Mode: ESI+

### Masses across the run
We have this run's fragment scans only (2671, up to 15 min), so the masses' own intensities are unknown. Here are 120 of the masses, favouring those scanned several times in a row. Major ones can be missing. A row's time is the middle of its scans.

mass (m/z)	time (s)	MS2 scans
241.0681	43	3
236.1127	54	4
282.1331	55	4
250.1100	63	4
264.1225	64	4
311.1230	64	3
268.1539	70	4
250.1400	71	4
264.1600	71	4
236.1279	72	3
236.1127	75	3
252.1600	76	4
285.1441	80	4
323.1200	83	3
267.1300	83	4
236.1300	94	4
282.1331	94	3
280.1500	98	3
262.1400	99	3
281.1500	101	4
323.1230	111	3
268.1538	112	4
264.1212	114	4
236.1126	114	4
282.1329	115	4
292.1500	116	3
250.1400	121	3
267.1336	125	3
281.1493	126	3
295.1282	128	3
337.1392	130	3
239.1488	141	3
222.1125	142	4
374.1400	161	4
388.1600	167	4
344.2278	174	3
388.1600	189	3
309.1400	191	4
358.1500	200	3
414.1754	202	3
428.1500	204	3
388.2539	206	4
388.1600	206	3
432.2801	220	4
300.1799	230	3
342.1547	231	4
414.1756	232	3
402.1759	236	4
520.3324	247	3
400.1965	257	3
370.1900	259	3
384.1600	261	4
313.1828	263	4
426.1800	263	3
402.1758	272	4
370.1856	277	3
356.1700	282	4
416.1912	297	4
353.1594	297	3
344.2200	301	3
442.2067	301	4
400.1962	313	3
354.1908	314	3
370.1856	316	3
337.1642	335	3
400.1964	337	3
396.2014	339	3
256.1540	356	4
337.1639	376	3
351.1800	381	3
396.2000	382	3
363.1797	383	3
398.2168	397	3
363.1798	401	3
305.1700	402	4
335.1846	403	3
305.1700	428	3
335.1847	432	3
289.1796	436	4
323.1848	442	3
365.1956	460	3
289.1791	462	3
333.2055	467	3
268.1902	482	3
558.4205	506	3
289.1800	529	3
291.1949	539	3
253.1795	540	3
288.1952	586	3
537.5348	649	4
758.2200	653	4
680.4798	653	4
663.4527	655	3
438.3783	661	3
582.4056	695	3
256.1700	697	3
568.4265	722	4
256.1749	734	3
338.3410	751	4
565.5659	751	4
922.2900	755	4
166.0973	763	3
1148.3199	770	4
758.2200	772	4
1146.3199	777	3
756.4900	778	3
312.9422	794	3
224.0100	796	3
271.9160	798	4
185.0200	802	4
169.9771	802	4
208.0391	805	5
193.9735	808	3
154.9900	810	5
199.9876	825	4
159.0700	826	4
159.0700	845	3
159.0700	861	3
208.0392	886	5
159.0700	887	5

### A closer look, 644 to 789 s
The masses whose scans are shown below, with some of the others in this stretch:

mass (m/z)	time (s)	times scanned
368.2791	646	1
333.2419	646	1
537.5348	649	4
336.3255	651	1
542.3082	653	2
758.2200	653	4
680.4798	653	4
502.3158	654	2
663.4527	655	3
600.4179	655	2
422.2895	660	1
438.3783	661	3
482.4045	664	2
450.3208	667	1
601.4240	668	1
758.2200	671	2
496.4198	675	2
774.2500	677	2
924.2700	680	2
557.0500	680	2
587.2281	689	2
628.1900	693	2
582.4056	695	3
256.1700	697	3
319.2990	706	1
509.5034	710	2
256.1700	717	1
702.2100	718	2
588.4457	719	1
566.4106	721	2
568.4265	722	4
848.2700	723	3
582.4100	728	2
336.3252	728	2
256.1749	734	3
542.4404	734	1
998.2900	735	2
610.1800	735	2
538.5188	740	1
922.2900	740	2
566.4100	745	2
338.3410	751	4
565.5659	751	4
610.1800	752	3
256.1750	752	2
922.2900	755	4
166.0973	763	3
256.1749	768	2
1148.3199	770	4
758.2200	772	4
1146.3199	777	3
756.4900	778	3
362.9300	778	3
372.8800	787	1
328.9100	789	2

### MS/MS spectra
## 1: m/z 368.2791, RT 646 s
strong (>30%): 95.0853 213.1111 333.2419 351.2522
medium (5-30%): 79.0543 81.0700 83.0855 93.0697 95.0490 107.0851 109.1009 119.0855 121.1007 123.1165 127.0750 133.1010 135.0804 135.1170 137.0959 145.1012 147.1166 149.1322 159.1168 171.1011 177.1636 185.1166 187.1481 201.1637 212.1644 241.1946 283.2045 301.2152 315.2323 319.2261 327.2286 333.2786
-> Ion C21H38NO4+, likely [M+NH4]+ of C21H34O4; structure open. Likely class: Prenol lipids.
Peaks: 79.0543 = C6H7+; 81.0700 = C6H9+; 83.0855 = C6H11+; 93.0697 = C7H9+; 95.0490 = C6H7O+; 95.0853 = C7H11+; 107.0851 = C8H11+; 109.1009 = C8H13+; 119.0855 = C9H11+; 123.1165 = C9H15+; 127.0750 = C7H11O2+; 135.0804 = C9H11O+; 135.1170 = C10H15+; 137.0959 = C9H13O+; 147.1166 = C11H15+; 149.1322 = C11H17+; 171.1011 = C9H15O3+; 177.1636 = C13H21+; 185.1166 = C10H17O3+; 187.1481 = C14H19+; 201.1637 = C15H21+; 212.1644 = C12H22NO2+; 213.1111 = C11H17O4+; 241.1946 = C18H25+; 283.2045 = C20H27O+; 301.2152 = C20H29O2+; 315.2323 = C21H31O2+ (2 H2O + NH3 lost); 319.2261 = C20H31O3+; 333.2419 = C21H33O3+ (H2O + NH3 lost); 351.2522 = C21H35O4+ (NH3 lost)

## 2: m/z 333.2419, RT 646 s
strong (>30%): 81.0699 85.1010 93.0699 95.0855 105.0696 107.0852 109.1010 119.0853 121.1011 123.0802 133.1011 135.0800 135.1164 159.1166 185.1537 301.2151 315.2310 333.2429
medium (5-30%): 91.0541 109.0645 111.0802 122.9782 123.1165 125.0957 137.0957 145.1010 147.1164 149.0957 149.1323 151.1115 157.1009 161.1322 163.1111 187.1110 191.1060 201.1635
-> Appears at about the same time as scan 1, and together they fit one molecule, C21H34O4, as [M+NH4]+ there and [M+H-H2O]+ here. That would make the ion C21H33O3+.
Peaks: 81.0699 = C6H9+; 85.1010 = C6H13+; 91.0541 = C7H7+; 93.0699 = C7H9+; 95.0855 = C7H11+; 105.0696 = C8H9+; 107.0852 = C8H11+; 109.0645 = C7H9O+; 109.1010 = C8H13+; 111.0802 = C7H11O+; 119.0853 = C9H11+; 123.0802 = C8H11O+; 123.1165 = C9H15+; 125.0957 = C8H13O+; 135.0800 = C9H11O+; 135.1164 = C10H15+; 137.0957 = C9H13O+; 147.1164 = C11H15+; 149.0957 = C10H13O+; 149.1323 = C11H17+; 151.1115 = C10H15O+; 157.1009 = C12H13+; 161.1322 = C12H17+; 163.1111 = C11H15O+; 185.1537 = C11H21O2+; 187.1110 = C13H15O+; 191.1060 = C12H15O2+; 201.1635 = C15H21+; 301.2151 = C20H29O2+ (CH4O lost); 315.2310 = C21H31O2+ (H2O lost); 333.2429 = C21H33O3+ (precursor)

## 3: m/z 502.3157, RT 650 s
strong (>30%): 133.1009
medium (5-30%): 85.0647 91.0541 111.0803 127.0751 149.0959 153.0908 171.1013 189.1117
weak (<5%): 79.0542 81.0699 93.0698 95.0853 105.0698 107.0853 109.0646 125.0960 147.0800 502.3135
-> Level 3: C29H40O6 | [M+NH4]+ | CCCc1ccc(C2OC(C(O)CO)C3OC(c4ccc(CCC)cc4)OC(CCC)C3O2)cc1 or isomer. Compound class: Benzene and substituted derivatives.
Peaks: 79.0542 = C6H7+; 85.0647 = C5H9O+; 91.0541 = C7H7+; 105.0698 = C8H9+; 109.0646 = C7H9O+; 147.0800 = C10H11O+; 149.0959 = C10H13O+; 153.0908 = C9H13O2+; 171.1013 = C9H15O3+; 189.1117 = C9H17O4+; 502.3135 = C29H44NO6+ (precursor)

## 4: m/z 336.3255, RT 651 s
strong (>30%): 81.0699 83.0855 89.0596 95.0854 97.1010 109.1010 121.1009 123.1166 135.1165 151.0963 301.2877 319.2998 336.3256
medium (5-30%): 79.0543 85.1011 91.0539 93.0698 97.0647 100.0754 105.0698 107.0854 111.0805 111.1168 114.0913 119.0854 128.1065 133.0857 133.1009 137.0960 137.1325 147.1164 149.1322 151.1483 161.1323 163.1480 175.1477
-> The ion is C22H42NO+.
Peaks: 79.0543 = C6H7+; 81.0699 = C6H9+; 83.0855 = C6H11+; 85.1011 = C6H13+; 91.0539 = C7H7+; 93.0698 = C7H9+; 95.0854 = C7H11+; 97.0647 = C6H9O+; 97.1010 = C7H13+; 100.0754 = C5H10NO+; 105.0698 = C8H9+; 107.0854 = C8H11+; 109.1010 = C8H13+; 111.0805 = C7H11O+; 111.1168 = C8H15+; 114.0913 = C6H12NO+; 119.0854 = C9H11+; 123.1166 = C9H15+; 128.1065 = C7H14NO+; 135.1165 = C10H15+; 137.0960 = C9H13O+; 137.1325 = C10H17+; 147.1164 = C11H15+; 149.1322 = C11H17+; 151.1483 = C11H19+; 161.1323 = C12H17+; 163.1480 = C12H19+; 175.1477 = C13H19+; 301.2877 = C22H37+ (H2O + NH3 lost); 319.2998 = C22H39O+ (NH3 lost); 336.3256 = C22H42NO+ (precursor)

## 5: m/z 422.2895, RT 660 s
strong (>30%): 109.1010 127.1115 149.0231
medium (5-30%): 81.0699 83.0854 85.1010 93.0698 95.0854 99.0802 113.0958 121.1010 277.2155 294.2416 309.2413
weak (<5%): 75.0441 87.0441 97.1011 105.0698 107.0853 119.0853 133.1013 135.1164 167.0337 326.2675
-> Best ion formula, uncertain: C24H40NO5+.
Peaks: 75.0441 = C3H7O2+; 81.0699 = C6H9+; 83.0854 = C6H11+; 85.1010 = C6H13+; 93.0698 = C7H9+; 95.0854 = C7H11+; 99.0802 = C6H11O+; 105.0698 = C8H9+; 109.1010 = C8H13+; 113.0958 = C7H13O+; 127.1115 = C8H15O+; 135.1164 = C10H15+; 149.0231 = C8H5O3+; 167.0337 = C8H7O4+; 277.2155 = C18H29O2+; 294.2416 = C18H32NO2+; 309.2413 = C19H33O3+; 326.2675 = C19H36NO3+ (C5H4O2 lost)

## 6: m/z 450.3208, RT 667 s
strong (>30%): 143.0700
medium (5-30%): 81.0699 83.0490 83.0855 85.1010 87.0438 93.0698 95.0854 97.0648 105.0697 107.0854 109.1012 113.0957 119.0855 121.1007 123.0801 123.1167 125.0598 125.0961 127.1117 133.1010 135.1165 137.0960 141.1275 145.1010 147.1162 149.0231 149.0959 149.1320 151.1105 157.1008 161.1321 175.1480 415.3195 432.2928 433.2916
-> The ion is C26H44NO5+.
Peaks: 81.0699 = C6H9+; 83.0490 = C5H7O+; 83.0855 = C6H11+; 85.1010 = C6H13+; 87.0438 = C4H7O2+; 93.0698 = C7H9+; 95.0854 = C7H11+; 97.0648 = C6H9O+; 105.0697 = C8H9+; 107.0854 = C8H11+; 109.1012 = C8H13+; 113.0957 = C7H13O+; 119.0855 = C9H11+; 123.0801 = C8H11O+; 123.1167 = C9H15+; 125.0598 = C7H9O2+; 125.0961 = C8H13O+; 127.1117 = C8H15O+; 135.1165 = C10H15+; 137.0960 = C9H13O+; 141.1275 = C9H17O+; 143.0700 = C7H11O3+; 147.1162 = C11H15+; 149.0231 = C8H5O3+; 149.0959 = C10H13O+; 149.1320 = C11H17+; 151.1105 = C10H15O+; 157.1008 = C12H13+; 161.1321 = C12H17+; 175.1480 = C13H19+

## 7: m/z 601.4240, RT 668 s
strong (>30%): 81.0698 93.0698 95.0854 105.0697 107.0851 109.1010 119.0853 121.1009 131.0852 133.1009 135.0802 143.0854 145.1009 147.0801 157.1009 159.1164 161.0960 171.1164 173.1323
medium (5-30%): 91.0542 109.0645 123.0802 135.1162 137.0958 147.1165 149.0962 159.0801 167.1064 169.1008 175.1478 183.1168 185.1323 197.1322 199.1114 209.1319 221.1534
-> The ion is C40H57O4+. Likely class: Prenol lipids.
Peaks: 81.0698 = C6H9+; 91.0542 = C7H7+; 93.0698 = C7H9+; 95.0854 = C7H11+; 105.0697 = C8H9+; 107.0851 = C8H11+; 109.0645 = C7H9O+; 109.1010 = C8H13+; 119.0853 = C9H11+; 123.0802 = C8H11O+; 131.0852 = C10H11+; 135.0802 = C9H11O+; 135.1162 = C10H15+; 137.0958 = C9H13O+; 143.0854 = C11H11+; 147.0801 = C10H11O+; 147.1165 = C11H15+; 149.0962 = C10H13O+; 157.1009 = C12H13+; 159.0801 = C11H11O+; 161.0960 = C11H13O+; 167.1064 = C10H15O2+; 169.1008 = C13H13+; 171.1164 = C13H15+; 173.1323 = C13H17+; 175.1478 = C13H19+; 183.1168 = C14H15+; 185.1323 = C14H17+; 197.1322 = C15H17+; 199.1114 = C14H15O+; 209.1319 = C16H17+; 221.1534 = C14H21O2+

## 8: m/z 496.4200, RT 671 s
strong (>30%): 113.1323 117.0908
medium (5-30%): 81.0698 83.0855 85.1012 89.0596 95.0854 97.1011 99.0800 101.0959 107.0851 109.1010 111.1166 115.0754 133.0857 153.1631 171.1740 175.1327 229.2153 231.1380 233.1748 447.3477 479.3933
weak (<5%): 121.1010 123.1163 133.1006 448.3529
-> Ion C26H58NO7+, likely [M+NH4]+ of C26H54O7; structure open. Likely class: Organooxygen compounds.
Peaks: 81.0698 = C6H9+; 83.0855 = C6H11+; 85.1012 = C6H13+; 95.0854 = C7H11+; 97.1011 = C7H13+; 99.0800 = C6H11O+; 101.0959 = C6H13O+; 107.0851 = C8H11+; 109.1010 = C8H13+; 111.1166 = C8H15+; 113.1323 = C8H17+; 115.0754 = C6H11O2+; 117.0908 = C6H13O2+; 153.1631 = C11H21+; 171.1740 = C11H23O+; 175.1327 = C9H19O3+; 229.2153 = C14H29O2+; 233.1748 = C12H25O4+; 479.3933 = C26H55O7+ (NH3 lost)
Candidates for C26H54O7 [M+NH4]+, with the chance of each: CCCCCCCCOCC(C)OCC(C)OCC(C)OCC(C)OCC(C)OCC(C)O (in silico) (0.14); CCCCCCCCOC(C)COC(C)COC(C)COC(C)COC(C)COC(C)CO (0.07); none of these (0.79)

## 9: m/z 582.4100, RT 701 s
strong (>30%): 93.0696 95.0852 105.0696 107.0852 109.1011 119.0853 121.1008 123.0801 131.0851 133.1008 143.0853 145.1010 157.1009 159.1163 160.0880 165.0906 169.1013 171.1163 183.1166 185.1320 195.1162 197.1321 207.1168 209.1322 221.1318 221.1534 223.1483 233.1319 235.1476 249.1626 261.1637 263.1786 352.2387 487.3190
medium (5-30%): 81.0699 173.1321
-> Small ions: 173.1321 C13H17+, 171.1163 C13H15+, 169.1013 C13H13+, 157.1009 C12H13+, 143.0853 C11H11+, 131.0851 C10H11+, 123.0801 C8H11O+, 119.0853 C9H11+, 109.1011 C8H13+, 107.0852 C8H11+, 105.0696 C8H9+, 95.0852 C7H11+, 93.0696 C7H9+, 81.0699 C6H9+.

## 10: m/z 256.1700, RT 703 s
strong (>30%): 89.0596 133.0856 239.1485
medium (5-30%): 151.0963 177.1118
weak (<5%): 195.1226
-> Unassigned.

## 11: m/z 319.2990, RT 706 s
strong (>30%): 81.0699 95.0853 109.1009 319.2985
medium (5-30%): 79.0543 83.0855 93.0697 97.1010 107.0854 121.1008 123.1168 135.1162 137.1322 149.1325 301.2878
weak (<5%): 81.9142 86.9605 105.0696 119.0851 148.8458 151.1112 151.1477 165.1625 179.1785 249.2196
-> The ion is C22H39O+. Likely class: Fatty Acyls.
Peaks: 79.0543 = C6H7+; 81.0699 = C6H9+; 83.0855 = C6H11+; 93.0697 = C7H9+; 95.0853 = C7H11+; 97.1010 = C7H13+; 105.0696 = C8H9+; 107.0854 = C8H11+; 109.1009 = C8H13+; 119.0851 = C9H11+; 123.1168 = C9H15+; 135.1162 = C10H15+; 137.1322 = C10H17+; 149.1325 = C11H17+; 151.1112 = C10H15O+; 151.1477 = C11H19+; 165.1625 = C12H21+; 179.1785 = C13H23+; 301.2878 = C22H37+ (H2O lost); 319.2985 = C22H39O+ (precursor)

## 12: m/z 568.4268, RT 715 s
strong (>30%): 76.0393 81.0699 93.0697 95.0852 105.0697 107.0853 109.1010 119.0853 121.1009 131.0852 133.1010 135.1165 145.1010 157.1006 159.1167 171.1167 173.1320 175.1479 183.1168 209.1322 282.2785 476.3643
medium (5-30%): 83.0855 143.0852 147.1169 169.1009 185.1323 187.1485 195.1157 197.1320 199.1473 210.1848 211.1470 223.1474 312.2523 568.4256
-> Small ions: 173.1320 C13H17+, 171.1167 C13H15+, 169.1009 C13H13+, 157.1006 C12H13+, 147.1169 C11H15+, 143.0852 C11H11+, 135.1165 C10H15+, 131.0852 C10H11+, 119.0853 C9H11+, 109.1010 C8H13+, 107.0853 C8H11+, 105.0697 C8H9+, 95.0852 C7H11+, 93.0697 C7H9+, 83.0855 C6H11+, 81.0699 C6H9+, 76.0393 C2H6NO2+. Ranked ion formulas (unconfirmed): C36H59NO2P+, score 0.19.

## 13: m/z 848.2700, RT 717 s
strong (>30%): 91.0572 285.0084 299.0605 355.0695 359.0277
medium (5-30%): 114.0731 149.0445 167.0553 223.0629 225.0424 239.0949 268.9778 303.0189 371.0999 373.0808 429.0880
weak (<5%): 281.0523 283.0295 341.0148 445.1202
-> Reads as siloxane background ion.

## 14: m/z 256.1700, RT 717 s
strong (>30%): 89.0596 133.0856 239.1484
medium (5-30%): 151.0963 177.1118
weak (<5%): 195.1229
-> No annotation.

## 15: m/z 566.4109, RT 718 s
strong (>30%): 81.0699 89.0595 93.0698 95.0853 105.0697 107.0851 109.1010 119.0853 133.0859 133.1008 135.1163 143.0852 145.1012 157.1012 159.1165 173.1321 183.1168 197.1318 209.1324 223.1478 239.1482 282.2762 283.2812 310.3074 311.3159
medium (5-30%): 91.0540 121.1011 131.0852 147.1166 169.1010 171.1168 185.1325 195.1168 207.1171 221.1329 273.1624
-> Small ions: 173.1321 C13H17+, 171.1168 C13H15+, 169.1010 C13H13+, 157.1012 C12H13+, 147.1166 C11H15+, 143.0852 C11H11+, 135.1163 C10H15+, 131.0852 C10H11+, 119.0853 C9H11+, 109.1010 C8H13+, 107.0851 C8H11+, 105.0697 C8H9+, 95.0853 C7H11+, 93.0698 C7H9+, 91.0540 C7H7+, 89.0595 C4H9O2+, 81.0699 C6H9+. Commonly read as 91.0540 (benzyl or tropylium), 89.0595 (polyethylene glycol unit), though other structures fit.

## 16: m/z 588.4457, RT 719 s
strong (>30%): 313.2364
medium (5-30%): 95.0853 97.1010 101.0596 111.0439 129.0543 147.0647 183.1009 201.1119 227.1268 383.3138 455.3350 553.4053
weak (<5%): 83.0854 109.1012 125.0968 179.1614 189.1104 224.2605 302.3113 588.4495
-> Ion C32H62NO8+, likely [M+NH4]+ of C32H58O8; structure open.
Peaks: 83.0854 = C6H11+; 95.0853 = C7H11+; 97.1010 = C7H13+; 101.0596 = C5H9O2+; 111.0439 = C6H7O2+; 129.0543 = C6H9O3+; 147.0647 = C6H11O4+; 183.1009 = C10H15O3+; 201.1119 = C10H17O4+; 227.1268 = C12H19O4+; 313.2364 = C18H33O4+; 383.3138 = C23H43O4+; 455.3350 = C26H47O6+; 588.4495 = C32H62NO8+ (precursor)

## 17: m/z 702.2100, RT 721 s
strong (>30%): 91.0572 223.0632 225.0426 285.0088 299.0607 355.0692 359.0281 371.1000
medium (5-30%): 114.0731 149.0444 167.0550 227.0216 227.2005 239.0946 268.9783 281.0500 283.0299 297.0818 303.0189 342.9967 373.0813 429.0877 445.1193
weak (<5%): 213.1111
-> Reads as siloxane background ion.

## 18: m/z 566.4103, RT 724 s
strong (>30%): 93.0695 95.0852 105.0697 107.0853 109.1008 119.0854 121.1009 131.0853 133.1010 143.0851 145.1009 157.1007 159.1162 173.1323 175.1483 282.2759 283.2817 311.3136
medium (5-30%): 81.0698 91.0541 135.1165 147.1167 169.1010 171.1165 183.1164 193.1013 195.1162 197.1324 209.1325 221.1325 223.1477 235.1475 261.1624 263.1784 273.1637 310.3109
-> Small ions: 173.1323 C13H17+, 171.1165 C13H15+, 169.1010 C13H13+, 157.1007 C12H13+, 147.1167 C11H15+, 143.0851 C11H11+, 135.1165 C10H15+, 131.0853 C10H11+, 119.0854 C9H11+, 109.1008 C8H13+, 107.0853 C8H11+, 105.0697 C8H9+, 95.0852 C7H11+, 93.0695 C7H9+, 91.0541 C7H7+, 81.0698 C6H9+. Commonly read as 91.0541 (benzyl or tropylium), though other structures fit. Ranked ion formulas (unconfirmed): C38H52N3O+, score 0.09.

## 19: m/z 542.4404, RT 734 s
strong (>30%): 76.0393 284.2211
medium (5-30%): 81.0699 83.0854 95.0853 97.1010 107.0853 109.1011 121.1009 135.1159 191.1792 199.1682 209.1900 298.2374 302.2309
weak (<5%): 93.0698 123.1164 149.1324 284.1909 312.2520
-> The ion is C31H60NO6+. Likely class: Carboxylic acids and derivatives.
Peaks: 76.0393 = C2H6NO2+; 81.0699 = C6H9+; 83.0854 = C6H11+; 95.0853 = C7H11+; 97.1010 = C7H13+; 107.0853 = C8H11+; 109.1011 = C8H13+; 135.1159 = C10H15+; 191.1792 = C14H23+; 199.1682 = C12H23O2+; 209.1900 = C14H25O+; 284.2211 = C16H30NO3+; 298.2374 = C17H32NO3+; 302.2309 = C16H32NO4+

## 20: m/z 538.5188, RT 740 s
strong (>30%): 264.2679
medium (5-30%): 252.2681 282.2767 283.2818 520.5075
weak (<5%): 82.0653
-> [M+H]+ of Cer 18:1;O2/16:0, C34H67NO3 (rule-based lipid annotation).
Peaks: 252.2681 = C17H34N+; 264.2679 = C18H34N+; 520.5075 = C34H66NO2+ (H2O lost)

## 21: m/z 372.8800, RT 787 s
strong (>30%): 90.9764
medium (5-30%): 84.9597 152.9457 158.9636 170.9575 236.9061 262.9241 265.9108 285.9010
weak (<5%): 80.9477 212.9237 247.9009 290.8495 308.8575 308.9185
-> Reads as inorganic or metal-containing ion.

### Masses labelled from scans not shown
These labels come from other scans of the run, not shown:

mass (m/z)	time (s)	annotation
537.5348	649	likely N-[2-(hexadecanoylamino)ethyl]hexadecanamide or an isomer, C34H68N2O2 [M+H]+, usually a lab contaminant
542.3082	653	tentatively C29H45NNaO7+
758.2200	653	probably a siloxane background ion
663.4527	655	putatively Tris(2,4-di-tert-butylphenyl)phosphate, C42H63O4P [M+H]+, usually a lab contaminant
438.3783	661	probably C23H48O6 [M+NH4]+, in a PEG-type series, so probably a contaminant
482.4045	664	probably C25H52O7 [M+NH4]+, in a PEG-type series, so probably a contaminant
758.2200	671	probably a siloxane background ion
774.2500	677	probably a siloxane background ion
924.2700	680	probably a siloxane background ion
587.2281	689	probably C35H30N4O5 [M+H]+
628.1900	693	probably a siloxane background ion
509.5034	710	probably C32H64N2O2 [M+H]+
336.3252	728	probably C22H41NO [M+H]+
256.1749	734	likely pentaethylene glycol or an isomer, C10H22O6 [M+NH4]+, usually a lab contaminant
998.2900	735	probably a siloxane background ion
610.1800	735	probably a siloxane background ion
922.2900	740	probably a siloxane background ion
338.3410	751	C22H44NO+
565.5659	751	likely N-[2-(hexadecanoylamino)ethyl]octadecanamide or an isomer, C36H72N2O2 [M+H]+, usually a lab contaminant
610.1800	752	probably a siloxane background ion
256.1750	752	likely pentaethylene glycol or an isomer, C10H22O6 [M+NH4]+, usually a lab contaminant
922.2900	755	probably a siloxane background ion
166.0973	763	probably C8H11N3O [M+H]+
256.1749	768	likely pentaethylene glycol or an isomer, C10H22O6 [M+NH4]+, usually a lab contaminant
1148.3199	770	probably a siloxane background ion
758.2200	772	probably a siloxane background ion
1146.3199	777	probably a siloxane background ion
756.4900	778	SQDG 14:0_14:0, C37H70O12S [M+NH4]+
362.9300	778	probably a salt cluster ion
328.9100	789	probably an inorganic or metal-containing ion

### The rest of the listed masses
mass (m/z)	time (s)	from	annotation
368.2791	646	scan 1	probably C21H34O4 [M+NH4]+
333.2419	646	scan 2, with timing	probably [M+H-H2O]+ of the molecule that gives 368.2791 (C21H34O4)
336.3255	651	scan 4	C22H42NO+
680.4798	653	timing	probably [M+NH4]+ of the molecule that gives 663.4527 (putatively Tris(2,4-di-tert-butylphenyl)phosphate), usually a lab contaminant
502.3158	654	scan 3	tentatively CCCc1ccc(C2OC(C(O)CO)C3OC(c4ccc(CCC)cc4)OC(CCC)C3O2)cc1 or an isomer, C29H40O6 [M+NH4]+
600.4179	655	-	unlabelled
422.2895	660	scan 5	tentatively C24H40NO5+
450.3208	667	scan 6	C26H44NO5+
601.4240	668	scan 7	C40H57O4+
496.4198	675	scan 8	probably C26H54O7 [M+NH4]+, in a PEG-type series, so probably a contaminant
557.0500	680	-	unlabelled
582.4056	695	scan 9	unlabelled
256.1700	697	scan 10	unlabelled
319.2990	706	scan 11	C22H39O+
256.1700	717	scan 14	unlabelled
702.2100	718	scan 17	probably a siloxane background ion
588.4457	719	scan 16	probably C32H58O8 [M+NH4]+
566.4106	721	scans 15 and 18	unlabelled
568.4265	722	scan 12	unlabelled
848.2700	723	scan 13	probably a siloxane background ion
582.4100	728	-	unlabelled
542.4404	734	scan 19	C31H60NO6+
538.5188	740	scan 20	Cer 18:1;O2/16:0, C34H67NO3 [M+H]+
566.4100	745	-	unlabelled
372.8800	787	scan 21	probably an inorganic or metal-containing ion

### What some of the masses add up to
- At 646 s, 2 masses probably come from one molecule, C21H34O4: 368.2791 [M+NH4]+ and 333.2419 [M+H-H2O]+.
- At 655 s, 2 masses probably come from one molecule, putatively Tris(2,4-di-tert-butylphenyl)phosphate (C42H63O4P), usually a lab contaminant: 663.4527 [M+H]+ and 680.4798 [M+NH4]+.